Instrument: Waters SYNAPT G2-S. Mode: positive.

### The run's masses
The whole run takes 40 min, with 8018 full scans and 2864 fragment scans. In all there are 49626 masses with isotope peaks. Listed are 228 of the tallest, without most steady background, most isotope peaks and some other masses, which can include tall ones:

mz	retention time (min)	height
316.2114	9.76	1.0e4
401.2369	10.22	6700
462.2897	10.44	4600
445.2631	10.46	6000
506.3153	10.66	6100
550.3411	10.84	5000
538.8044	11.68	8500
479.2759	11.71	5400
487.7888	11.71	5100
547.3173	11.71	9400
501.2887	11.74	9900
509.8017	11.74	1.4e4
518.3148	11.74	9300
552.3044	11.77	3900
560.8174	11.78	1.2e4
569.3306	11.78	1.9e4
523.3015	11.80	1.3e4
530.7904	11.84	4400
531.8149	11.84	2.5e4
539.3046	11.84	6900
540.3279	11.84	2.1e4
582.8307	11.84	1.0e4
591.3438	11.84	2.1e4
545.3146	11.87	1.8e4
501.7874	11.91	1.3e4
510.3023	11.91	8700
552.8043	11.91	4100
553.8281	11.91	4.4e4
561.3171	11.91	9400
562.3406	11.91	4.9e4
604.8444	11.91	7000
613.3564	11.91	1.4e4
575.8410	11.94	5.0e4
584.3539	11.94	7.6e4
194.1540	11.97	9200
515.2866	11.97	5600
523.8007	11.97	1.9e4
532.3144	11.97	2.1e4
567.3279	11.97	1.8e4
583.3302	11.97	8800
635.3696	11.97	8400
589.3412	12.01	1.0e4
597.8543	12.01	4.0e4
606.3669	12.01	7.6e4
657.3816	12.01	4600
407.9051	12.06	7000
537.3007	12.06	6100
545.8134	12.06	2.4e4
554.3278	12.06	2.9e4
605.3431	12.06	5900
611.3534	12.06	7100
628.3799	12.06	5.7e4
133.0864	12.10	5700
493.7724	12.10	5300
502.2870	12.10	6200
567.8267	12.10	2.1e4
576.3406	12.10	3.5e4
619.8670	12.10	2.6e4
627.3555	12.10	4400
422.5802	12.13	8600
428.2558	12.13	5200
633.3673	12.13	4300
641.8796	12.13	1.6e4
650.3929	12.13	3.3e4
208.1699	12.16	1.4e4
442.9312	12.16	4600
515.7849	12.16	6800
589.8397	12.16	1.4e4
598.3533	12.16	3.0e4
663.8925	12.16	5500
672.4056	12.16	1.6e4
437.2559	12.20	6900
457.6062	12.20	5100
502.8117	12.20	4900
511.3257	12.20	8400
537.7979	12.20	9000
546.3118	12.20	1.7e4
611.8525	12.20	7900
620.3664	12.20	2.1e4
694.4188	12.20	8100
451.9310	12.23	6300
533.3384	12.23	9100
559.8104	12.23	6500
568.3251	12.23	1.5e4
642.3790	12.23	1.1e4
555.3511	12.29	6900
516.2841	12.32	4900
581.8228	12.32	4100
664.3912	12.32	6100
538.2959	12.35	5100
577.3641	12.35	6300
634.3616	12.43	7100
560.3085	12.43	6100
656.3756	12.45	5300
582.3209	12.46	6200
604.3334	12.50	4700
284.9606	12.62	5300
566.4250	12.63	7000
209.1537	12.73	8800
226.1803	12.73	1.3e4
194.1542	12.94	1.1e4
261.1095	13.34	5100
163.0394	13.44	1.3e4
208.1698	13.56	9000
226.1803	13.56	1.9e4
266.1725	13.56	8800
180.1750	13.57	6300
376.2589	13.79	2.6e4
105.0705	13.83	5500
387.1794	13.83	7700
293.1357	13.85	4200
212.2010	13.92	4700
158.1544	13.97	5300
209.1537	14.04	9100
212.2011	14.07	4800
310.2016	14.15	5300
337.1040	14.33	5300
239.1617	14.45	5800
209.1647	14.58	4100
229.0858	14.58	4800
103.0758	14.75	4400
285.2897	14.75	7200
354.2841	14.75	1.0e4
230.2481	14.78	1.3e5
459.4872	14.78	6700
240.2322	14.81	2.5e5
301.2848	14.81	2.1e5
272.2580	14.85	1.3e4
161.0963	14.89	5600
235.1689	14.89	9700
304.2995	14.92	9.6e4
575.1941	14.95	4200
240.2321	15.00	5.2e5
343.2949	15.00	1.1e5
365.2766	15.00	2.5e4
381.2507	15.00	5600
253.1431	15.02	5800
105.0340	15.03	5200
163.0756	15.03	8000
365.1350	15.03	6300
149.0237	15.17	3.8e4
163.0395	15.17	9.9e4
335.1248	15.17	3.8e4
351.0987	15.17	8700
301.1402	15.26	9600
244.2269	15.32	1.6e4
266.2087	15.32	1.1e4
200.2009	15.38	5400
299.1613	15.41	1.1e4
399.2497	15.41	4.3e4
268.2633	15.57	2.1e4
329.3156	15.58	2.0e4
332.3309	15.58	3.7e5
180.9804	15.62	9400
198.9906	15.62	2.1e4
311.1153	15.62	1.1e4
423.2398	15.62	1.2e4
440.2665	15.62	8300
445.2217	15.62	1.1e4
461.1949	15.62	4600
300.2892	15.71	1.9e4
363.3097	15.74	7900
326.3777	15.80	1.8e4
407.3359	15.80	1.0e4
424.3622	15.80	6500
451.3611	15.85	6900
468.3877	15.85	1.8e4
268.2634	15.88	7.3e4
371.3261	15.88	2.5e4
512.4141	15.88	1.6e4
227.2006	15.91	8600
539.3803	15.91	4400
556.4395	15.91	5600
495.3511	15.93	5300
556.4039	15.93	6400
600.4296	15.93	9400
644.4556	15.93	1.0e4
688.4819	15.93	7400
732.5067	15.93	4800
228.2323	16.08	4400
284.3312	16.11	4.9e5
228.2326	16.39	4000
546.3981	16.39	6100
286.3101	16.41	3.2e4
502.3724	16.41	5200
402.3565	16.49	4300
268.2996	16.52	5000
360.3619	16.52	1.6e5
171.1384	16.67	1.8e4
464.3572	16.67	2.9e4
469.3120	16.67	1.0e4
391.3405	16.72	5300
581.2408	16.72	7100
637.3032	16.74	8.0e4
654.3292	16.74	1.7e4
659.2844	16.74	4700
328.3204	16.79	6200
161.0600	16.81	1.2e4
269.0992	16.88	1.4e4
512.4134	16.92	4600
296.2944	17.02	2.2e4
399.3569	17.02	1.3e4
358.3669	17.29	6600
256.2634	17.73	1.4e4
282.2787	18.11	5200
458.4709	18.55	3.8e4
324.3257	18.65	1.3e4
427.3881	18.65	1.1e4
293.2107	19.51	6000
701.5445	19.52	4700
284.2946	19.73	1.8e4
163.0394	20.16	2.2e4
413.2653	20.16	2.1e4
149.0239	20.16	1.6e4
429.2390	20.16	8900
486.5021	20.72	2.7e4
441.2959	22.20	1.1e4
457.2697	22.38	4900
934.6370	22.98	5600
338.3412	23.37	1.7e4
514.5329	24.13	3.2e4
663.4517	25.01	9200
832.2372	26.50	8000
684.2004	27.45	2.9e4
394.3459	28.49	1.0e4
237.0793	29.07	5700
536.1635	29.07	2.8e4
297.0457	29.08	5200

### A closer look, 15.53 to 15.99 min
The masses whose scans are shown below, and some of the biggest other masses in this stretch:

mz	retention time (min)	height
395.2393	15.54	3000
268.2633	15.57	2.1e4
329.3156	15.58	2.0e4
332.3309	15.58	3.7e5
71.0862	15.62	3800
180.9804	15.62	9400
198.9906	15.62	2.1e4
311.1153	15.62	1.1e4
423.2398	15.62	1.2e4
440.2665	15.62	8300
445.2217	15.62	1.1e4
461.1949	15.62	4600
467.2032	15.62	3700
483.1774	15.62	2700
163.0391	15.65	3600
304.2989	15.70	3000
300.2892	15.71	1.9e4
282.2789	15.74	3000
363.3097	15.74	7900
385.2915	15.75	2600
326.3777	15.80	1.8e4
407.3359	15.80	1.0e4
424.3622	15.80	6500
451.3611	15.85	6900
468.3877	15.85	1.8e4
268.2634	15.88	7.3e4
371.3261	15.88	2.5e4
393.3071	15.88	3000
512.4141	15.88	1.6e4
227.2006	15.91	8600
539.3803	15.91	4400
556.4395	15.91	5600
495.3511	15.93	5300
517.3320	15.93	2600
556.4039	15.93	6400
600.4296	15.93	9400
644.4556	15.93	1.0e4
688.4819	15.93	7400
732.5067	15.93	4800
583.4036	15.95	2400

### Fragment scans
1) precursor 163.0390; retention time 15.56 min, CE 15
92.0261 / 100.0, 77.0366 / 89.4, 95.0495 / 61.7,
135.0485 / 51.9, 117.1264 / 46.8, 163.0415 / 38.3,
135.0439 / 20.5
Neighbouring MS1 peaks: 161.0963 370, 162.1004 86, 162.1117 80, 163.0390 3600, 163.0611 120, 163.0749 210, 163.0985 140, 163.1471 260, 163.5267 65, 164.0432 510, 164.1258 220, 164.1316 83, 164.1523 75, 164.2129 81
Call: Ion C9H7O3+, likely [M+H]+ of C9H6O3; structure open. Estimated probability 0.95.
Ranked candidates for C9H6O3 [M+H]+: 29% 3-hydroxycumarine, O=c1oc2ccccc2cc1O | 14% 1a,7b-dihydrooxireno[2,3-c]isochromen-3-one, O=C1OC2OC2c2ccccc21 | 11% 4-Methylphthalic anhydride, Cc1ccc2c(c1)C(=O)OC2=O | 46% other
Peak assignments: 77.0366 C6H5+ (C3H2O3 lost) | 135.0439 C8H7O2+ (CO lost)

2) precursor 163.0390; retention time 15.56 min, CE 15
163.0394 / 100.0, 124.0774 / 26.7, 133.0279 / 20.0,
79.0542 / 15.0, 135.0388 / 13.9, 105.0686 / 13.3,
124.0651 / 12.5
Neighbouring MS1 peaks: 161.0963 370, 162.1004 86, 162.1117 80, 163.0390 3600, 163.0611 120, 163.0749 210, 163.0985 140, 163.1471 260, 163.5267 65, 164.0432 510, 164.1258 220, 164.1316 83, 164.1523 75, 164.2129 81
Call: Best ion formula, uncertain: C9H7O3+.

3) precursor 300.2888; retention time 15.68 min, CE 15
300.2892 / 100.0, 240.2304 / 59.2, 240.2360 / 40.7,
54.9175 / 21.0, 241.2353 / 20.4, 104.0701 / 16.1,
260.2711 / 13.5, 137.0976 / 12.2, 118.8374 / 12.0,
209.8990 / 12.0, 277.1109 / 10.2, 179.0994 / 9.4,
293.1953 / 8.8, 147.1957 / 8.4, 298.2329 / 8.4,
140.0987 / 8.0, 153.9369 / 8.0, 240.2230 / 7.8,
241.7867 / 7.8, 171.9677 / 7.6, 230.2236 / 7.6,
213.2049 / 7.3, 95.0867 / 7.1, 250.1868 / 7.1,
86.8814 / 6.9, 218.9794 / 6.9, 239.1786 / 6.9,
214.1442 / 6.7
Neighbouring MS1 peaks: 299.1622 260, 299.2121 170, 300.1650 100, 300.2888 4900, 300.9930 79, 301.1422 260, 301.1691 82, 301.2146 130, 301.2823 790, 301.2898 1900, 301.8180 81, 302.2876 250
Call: Best ion formula, uncertain: C18H38NO2+.

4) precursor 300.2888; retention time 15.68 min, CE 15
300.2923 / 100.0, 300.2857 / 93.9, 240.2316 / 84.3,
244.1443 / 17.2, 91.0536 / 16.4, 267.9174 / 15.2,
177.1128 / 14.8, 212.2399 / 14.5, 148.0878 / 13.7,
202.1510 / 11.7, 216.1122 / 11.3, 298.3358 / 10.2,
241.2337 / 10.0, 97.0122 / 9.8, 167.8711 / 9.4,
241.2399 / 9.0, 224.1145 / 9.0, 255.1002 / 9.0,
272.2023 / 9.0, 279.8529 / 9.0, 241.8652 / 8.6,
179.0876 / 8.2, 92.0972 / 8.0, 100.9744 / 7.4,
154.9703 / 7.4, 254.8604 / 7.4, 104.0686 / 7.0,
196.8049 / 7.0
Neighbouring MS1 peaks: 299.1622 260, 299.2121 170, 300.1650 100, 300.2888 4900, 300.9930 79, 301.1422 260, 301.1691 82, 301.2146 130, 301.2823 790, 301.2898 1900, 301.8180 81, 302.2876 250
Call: Best ion formula, uncertain: C18H38NO2+.

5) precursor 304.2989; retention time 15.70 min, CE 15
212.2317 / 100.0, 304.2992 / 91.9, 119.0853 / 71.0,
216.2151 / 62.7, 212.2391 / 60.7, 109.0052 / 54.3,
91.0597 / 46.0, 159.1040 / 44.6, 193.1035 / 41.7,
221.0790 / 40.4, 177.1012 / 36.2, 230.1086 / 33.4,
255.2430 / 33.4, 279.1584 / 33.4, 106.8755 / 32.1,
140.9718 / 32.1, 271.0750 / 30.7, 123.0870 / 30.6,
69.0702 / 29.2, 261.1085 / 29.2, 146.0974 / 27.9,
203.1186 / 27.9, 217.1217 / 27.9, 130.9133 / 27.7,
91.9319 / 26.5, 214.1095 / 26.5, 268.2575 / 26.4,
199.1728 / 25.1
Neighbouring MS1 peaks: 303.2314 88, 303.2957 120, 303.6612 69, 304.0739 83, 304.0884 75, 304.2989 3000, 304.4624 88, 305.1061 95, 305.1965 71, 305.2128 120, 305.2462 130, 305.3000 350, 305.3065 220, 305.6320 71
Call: Best ion formula, uncertain: C21H38N+. A better scan would help confirm this. Much of the strong signal is not assigned to this ion.

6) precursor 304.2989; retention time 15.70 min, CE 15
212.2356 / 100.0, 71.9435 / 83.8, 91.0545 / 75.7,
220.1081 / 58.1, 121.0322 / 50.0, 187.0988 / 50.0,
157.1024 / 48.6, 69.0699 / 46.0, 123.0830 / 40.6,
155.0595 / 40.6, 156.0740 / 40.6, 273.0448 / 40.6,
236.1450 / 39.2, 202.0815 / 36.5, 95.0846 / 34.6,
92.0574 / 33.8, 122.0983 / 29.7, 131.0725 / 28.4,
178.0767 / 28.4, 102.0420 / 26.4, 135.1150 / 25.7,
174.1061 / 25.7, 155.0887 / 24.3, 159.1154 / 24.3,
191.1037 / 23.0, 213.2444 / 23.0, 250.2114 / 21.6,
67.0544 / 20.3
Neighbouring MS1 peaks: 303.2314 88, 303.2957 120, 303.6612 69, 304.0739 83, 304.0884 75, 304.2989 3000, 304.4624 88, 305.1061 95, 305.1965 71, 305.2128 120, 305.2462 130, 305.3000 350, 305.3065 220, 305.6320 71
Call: By mass alone: 69.0699 C5H9+, 67.0544 C5H7+. No confident formula. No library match.

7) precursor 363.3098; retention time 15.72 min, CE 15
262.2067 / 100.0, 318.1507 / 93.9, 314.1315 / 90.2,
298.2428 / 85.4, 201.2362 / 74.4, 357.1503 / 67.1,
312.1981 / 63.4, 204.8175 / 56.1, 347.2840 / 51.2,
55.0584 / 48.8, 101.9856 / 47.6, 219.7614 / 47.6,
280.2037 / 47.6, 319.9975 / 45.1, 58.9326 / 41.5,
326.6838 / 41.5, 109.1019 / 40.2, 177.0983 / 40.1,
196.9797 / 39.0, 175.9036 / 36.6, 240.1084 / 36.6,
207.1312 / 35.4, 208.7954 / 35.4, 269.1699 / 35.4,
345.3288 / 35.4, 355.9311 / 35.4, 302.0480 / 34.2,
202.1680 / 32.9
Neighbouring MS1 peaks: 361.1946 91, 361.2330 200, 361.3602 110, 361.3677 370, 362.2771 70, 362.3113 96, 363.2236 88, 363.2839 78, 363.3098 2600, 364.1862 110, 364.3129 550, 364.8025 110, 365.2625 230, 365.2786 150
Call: By mass alone: 109.1019 C8H13+. No confident formula. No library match.

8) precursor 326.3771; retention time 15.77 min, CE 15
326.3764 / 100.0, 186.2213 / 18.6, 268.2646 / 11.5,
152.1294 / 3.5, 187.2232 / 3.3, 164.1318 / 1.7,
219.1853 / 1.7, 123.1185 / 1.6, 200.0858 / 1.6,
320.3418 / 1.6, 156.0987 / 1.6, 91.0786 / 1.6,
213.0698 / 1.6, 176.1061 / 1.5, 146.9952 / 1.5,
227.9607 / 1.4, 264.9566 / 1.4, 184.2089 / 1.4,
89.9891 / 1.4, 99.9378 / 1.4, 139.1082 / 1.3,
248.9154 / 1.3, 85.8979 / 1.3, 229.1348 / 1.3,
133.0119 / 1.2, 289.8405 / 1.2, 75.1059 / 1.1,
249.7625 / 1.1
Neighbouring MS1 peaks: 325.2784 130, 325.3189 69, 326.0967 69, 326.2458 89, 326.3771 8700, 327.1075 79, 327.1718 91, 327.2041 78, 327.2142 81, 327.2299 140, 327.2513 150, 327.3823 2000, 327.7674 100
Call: [M]+ of C22H48N; a weak lead is Didecyl-dimethylammonium, CCCCCCCCCC[N+](C)(C)CCCCCCCCCC or something close to it. Estimated probability 0.56.
Peak assignments: 186.2213 C12H28N+ | 326.3764 precursor

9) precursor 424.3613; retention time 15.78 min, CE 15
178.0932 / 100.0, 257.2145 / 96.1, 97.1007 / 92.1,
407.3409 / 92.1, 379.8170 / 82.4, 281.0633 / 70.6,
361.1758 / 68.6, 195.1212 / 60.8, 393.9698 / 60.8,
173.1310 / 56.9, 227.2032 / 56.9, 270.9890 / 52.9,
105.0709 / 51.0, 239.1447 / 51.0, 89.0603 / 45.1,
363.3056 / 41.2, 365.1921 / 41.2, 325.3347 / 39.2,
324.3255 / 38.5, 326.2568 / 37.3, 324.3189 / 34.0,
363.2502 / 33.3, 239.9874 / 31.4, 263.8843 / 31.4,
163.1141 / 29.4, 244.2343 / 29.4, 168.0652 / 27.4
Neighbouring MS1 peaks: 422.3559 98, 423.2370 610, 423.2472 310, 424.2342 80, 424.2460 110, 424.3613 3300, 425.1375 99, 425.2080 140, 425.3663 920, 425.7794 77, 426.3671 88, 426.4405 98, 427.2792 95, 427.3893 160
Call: Best ion formula, uncertain: C22H50NO6+. Much of the strong signal is not assigned to this ion.

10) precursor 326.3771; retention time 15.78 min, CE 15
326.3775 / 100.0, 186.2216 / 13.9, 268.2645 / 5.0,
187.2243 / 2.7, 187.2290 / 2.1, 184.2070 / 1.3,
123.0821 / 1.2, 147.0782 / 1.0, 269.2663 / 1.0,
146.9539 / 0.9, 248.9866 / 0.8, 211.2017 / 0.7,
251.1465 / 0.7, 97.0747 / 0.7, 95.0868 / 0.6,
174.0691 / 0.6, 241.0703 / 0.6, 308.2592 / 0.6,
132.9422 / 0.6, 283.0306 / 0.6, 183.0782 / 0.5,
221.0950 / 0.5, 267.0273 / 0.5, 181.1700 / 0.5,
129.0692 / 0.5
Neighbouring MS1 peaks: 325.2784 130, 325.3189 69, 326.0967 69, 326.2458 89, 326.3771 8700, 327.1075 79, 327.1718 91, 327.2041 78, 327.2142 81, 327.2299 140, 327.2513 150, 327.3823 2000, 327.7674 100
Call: [M]+ of C22H48N: Didecyl-dimethylammonium, CCCCCCCCCC[N+](C)(C)CCCCCCCCCC, or an isomer much like it. Estimated probability 0.95.
Ranked candidates for C22H48N [M]+: 44% Didecyl-dimethylammonium, CCCCCCCCCC[N+](C)(C)CCCCCCCCCC | 56% other
Peak assignments: 184.2070 C12H26N+ | 186.2216 C12H28N+ | 326.3775 precursor

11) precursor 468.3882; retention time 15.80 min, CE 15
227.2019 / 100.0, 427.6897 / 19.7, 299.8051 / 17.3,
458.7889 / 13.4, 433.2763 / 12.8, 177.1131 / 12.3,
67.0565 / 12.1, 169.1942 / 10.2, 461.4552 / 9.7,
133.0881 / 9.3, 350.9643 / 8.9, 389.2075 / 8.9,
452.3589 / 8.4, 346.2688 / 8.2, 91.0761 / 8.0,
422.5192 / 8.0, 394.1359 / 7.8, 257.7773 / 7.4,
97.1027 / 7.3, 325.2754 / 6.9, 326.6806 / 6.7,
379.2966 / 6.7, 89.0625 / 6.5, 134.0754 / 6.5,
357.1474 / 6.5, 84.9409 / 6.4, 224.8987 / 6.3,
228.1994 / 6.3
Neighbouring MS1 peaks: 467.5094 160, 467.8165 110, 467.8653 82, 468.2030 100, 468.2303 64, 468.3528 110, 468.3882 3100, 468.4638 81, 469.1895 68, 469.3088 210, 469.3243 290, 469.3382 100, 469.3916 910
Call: By mass alone: 169.1942 C12H25+, 91.0761 C4H11O2+. No confident formula. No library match.

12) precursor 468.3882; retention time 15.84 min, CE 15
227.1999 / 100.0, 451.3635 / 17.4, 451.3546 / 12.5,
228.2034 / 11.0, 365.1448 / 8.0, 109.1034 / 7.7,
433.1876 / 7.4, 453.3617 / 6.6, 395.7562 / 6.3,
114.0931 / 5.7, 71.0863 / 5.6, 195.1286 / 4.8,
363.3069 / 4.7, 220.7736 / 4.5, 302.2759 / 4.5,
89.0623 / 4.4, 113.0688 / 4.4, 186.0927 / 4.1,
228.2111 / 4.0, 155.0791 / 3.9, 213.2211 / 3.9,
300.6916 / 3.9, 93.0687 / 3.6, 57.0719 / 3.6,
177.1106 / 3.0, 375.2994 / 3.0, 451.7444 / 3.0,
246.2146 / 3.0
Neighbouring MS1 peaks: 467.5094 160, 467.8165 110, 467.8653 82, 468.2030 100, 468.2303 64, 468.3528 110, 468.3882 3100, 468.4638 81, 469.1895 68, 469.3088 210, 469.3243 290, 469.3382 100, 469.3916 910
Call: Losses from the precursor: NH3 to 451.3635. By mass alone: 71.0863 C5H11+. No confident formula. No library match.

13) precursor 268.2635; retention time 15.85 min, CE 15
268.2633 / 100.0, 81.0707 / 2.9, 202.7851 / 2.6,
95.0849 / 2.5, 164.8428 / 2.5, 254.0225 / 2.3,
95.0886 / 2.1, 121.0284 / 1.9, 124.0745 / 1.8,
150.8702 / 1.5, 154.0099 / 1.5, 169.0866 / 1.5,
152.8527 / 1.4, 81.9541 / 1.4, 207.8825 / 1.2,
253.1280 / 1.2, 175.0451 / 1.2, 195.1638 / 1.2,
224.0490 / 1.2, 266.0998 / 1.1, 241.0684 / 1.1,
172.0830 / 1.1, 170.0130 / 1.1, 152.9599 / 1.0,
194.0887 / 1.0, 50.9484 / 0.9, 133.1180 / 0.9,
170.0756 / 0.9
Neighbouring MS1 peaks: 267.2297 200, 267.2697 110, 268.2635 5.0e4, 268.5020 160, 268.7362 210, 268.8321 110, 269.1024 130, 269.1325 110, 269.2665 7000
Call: By mass alone: 81.0707 C6H9+. No confident formula. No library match.

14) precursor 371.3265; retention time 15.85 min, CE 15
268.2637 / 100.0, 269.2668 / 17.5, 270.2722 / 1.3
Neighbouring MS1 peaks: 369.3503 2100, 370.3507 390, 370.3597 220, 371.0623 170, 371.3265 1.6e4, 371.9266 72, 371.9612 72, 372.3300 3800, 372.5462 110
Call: Best ion formula, uncertain: C21H43N2O3+. Estimated probability 0.77.
Peak assignments: 268.2637 C17H34NO+

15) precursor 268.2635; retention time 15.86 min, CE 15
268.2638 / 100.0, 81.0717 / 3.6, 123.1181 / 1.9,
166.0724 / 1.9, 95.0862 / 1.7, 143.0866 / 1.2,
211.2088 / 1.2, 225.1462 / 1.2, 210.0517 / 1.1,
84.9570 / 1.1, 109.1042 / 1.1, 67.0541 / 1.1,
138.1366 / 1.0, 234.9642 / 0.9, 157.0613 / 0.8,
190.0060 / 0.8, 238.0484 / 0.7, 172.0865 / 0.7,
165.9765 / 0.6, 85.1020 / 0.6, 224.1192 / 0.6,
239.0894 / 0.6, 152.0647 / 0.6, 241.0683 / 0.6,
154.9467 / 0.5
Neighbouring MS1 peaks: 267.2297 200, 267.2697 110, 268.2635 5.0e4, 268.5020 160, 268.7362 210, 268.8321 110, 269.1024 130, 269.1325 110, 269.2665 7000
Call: By mass alone: 123.1181 C9H15+, 95.0862 C7H11+, 85.1020 C6H13+. No confident formula. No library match.

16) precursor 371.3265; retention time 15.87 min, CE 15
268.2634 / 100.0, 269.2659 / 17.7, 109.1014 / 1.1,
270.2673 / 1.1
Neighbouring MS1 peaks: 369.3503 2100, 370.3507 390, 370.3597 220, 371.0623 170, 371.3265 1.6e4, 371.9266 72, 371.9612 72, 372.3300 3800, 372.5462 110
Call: Best ion formula, uncertain: C21H43N2O3+. Estimated probability 0.77.
Peak assignments: 268.2634 C17H34NO+

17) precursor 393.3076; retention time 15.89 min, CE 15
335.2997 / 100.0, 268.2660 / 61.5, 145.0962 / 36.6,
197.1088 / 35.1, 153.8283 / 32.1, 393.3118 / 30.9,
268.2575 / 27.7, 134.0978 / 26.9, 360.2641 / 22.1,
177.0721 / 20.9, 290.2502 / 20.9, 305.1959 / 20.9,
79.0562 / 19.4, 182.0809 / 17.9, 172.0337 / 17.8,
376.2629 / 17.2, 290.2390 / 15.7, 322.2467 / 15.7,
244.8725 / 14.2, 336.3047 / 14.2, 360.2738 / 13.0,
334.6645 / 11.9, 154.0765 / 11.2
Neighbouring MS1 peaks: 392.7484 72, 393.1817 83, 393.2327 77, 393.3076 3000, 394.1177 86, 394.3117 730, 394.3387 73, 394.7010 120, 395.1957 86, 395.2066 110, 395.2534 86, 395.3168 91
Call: Best ion formula, uncertain: C21H42N2NaO3+. Another ion of the same compound would help confirm this.

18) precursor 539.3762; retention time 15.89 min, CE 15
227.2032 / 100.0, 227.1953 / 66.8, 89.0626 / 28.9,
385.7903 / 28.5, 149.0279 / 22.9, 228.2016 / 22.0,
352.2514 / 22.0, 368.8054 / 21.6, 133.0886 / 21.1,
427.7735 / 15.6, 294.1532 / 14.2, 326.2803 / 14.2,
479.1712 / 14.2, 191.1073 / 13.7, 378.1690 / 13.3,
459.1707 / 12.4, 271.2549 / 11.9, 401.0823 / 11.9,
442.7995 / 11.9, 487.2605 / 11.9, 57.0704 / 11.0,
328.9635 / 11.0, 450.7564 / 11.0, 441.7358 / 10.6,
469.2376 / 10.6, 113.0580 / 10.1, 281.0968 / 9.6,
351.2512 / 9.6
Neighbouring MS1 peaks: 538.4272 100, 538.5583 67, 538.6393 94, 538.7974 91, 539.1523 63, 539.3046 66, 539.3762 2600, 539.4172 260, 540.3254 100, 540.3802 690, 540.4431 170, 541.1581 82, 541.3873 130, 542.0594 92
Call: By mass alone: 57.0704 C4H9+. No confident formula. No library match.

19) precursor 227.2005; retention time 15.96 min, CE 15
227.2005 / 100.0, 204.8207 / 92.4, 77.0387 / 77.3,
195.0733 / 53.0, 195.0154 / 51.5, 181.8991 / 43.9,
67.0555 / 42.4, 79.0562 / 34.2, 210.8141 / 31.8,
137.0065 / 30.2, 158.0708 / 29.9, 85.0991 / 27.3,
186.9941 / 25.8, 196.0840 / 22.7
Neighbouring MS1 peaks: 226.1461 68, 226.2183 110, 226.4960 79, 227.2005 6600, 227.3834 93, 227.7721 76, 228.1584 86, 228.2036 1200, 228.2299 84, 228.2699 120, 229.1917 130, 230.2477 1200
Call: By mass alone: 85.0991 C6H13+, 67.0555 C5H7+. No confident formula. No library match.

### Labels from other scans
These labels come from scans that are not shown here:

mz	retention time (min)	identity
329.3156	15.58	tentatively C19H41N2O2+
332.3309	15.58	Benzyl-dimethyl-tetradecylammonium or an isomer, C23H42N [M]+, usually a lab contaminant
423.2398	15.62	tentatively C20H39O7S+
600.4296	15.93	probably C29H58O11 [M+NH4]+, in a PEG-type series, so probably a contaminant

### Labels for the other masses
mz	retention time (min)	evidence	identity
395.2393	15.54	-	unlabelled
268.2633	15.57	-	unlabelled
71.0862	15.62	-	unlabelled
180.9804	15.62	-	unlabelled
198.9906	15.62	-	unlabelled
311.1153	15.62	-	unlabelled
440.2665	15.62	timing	probably [M+NH4]+ of the molecule that gives 423.2398 (tentatively C20H38O7S)
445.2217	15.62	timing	probably [M+Na]+ of the molecule that gives 423.2398 (tentatively C20H38O7S)
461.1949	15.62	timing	probably [M+K]+ of the molecule that gives 423.2398 (tentatively C20H38O7S)
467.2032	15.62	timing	probably [M+2Na-H]+ of the molecule that gives 423.2398 (tentatively C20H38O7S)
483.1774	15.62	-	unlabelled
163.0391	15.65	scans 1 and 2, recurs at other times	probably C9H6O3 [M+H]+ (perhaps background, or a peak's tail)
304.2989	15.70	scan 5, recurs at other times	tentatively C21H38N+ (the spectrum may be mixed) (perhaps background, or a peak's tail)
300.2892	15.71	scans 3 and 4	tentatively C18H38NO2+
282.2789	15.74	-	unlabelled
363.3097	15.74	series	likely an ethoxylated polymer, in a series 44.026 Da apart in neutral mass
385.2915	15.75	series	likely an ethoxylated polymer, in a series 44.026 Da apart in neutral mass
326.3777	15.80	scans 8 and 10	Didecyl-dimethylammonium or an isomer, C22H48N [M]+, usually a lab contaminant
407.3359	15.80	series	likely an ethoxylated polymer, in a series 44.026 Da apart in neutral mass
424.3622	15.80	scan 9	tentatively C22H50NO6+ (the spectrum may be mixed), in a PEG-type series, so probably a contaminant
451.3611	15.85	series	likely an ethoxylated polymer, in a series 44.026 Da apart in neutral mass
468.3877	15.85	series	likely an ethoxylated polymer, in a series 44.026 Da apart in neutral mass
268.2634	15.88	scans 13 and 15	unlabelled
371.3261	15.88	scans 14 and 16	tentatively C21H43N2O3+
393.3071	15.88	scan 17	tentatively C21H42N2NaO3+
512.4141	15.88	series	likely an ethoxylated polymer, in a series 44.026 Da apart in neutral mass
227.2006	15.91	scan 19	unlabelled
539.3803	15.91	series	likely an ethoxylated polymer, in a series 44.026 Da apart in neutral mass
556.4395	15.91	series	likely an ethoxylated polymer, in a series 44.026 Da apart in neutral mass
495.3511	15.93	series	likely an ethoxylated polymer, in a series 44.026 Da apart in neutral mass
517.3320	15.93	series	likely an ethoxylated polymer, in a series 44.026 Da apart in neutral mass
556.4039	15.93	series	likely an ethoxylated polymer, in a series 44.026 Da apart in neutral mass
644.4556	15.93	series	likely an ethoxylated polymer, in a series 44.026 Da apart in neutral mass
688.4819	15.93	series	likely an ethoxylated polymer, in a series 44.026 Da apart in neutral mass
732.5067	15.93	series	likely an ethoxylated polymer, in a series 44.026 Da apart in neutral mass
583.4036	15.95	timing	probably [M+H]+ of the molecule that gives 600.4296 (C29H58O11), in a PEG-type series, so probably a contaminant

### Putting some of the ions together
- At 15.62 min, 5 masses probably come from one molecule, C20H38O7S: 423.2398 [M+H]+, 445.2217 [M+Na]+, 440.2665 [M+NH4]+, 461.1949 [M+K]+ and 467.2032 [M+2Na-H]+.
- At 15.93 min, 2 masses probably come from one molecule, C29H58O11, in a PEG-type series, so probably a contaminant: 600.4296 [M+NH4]+ and 583.4036 [M+H]+.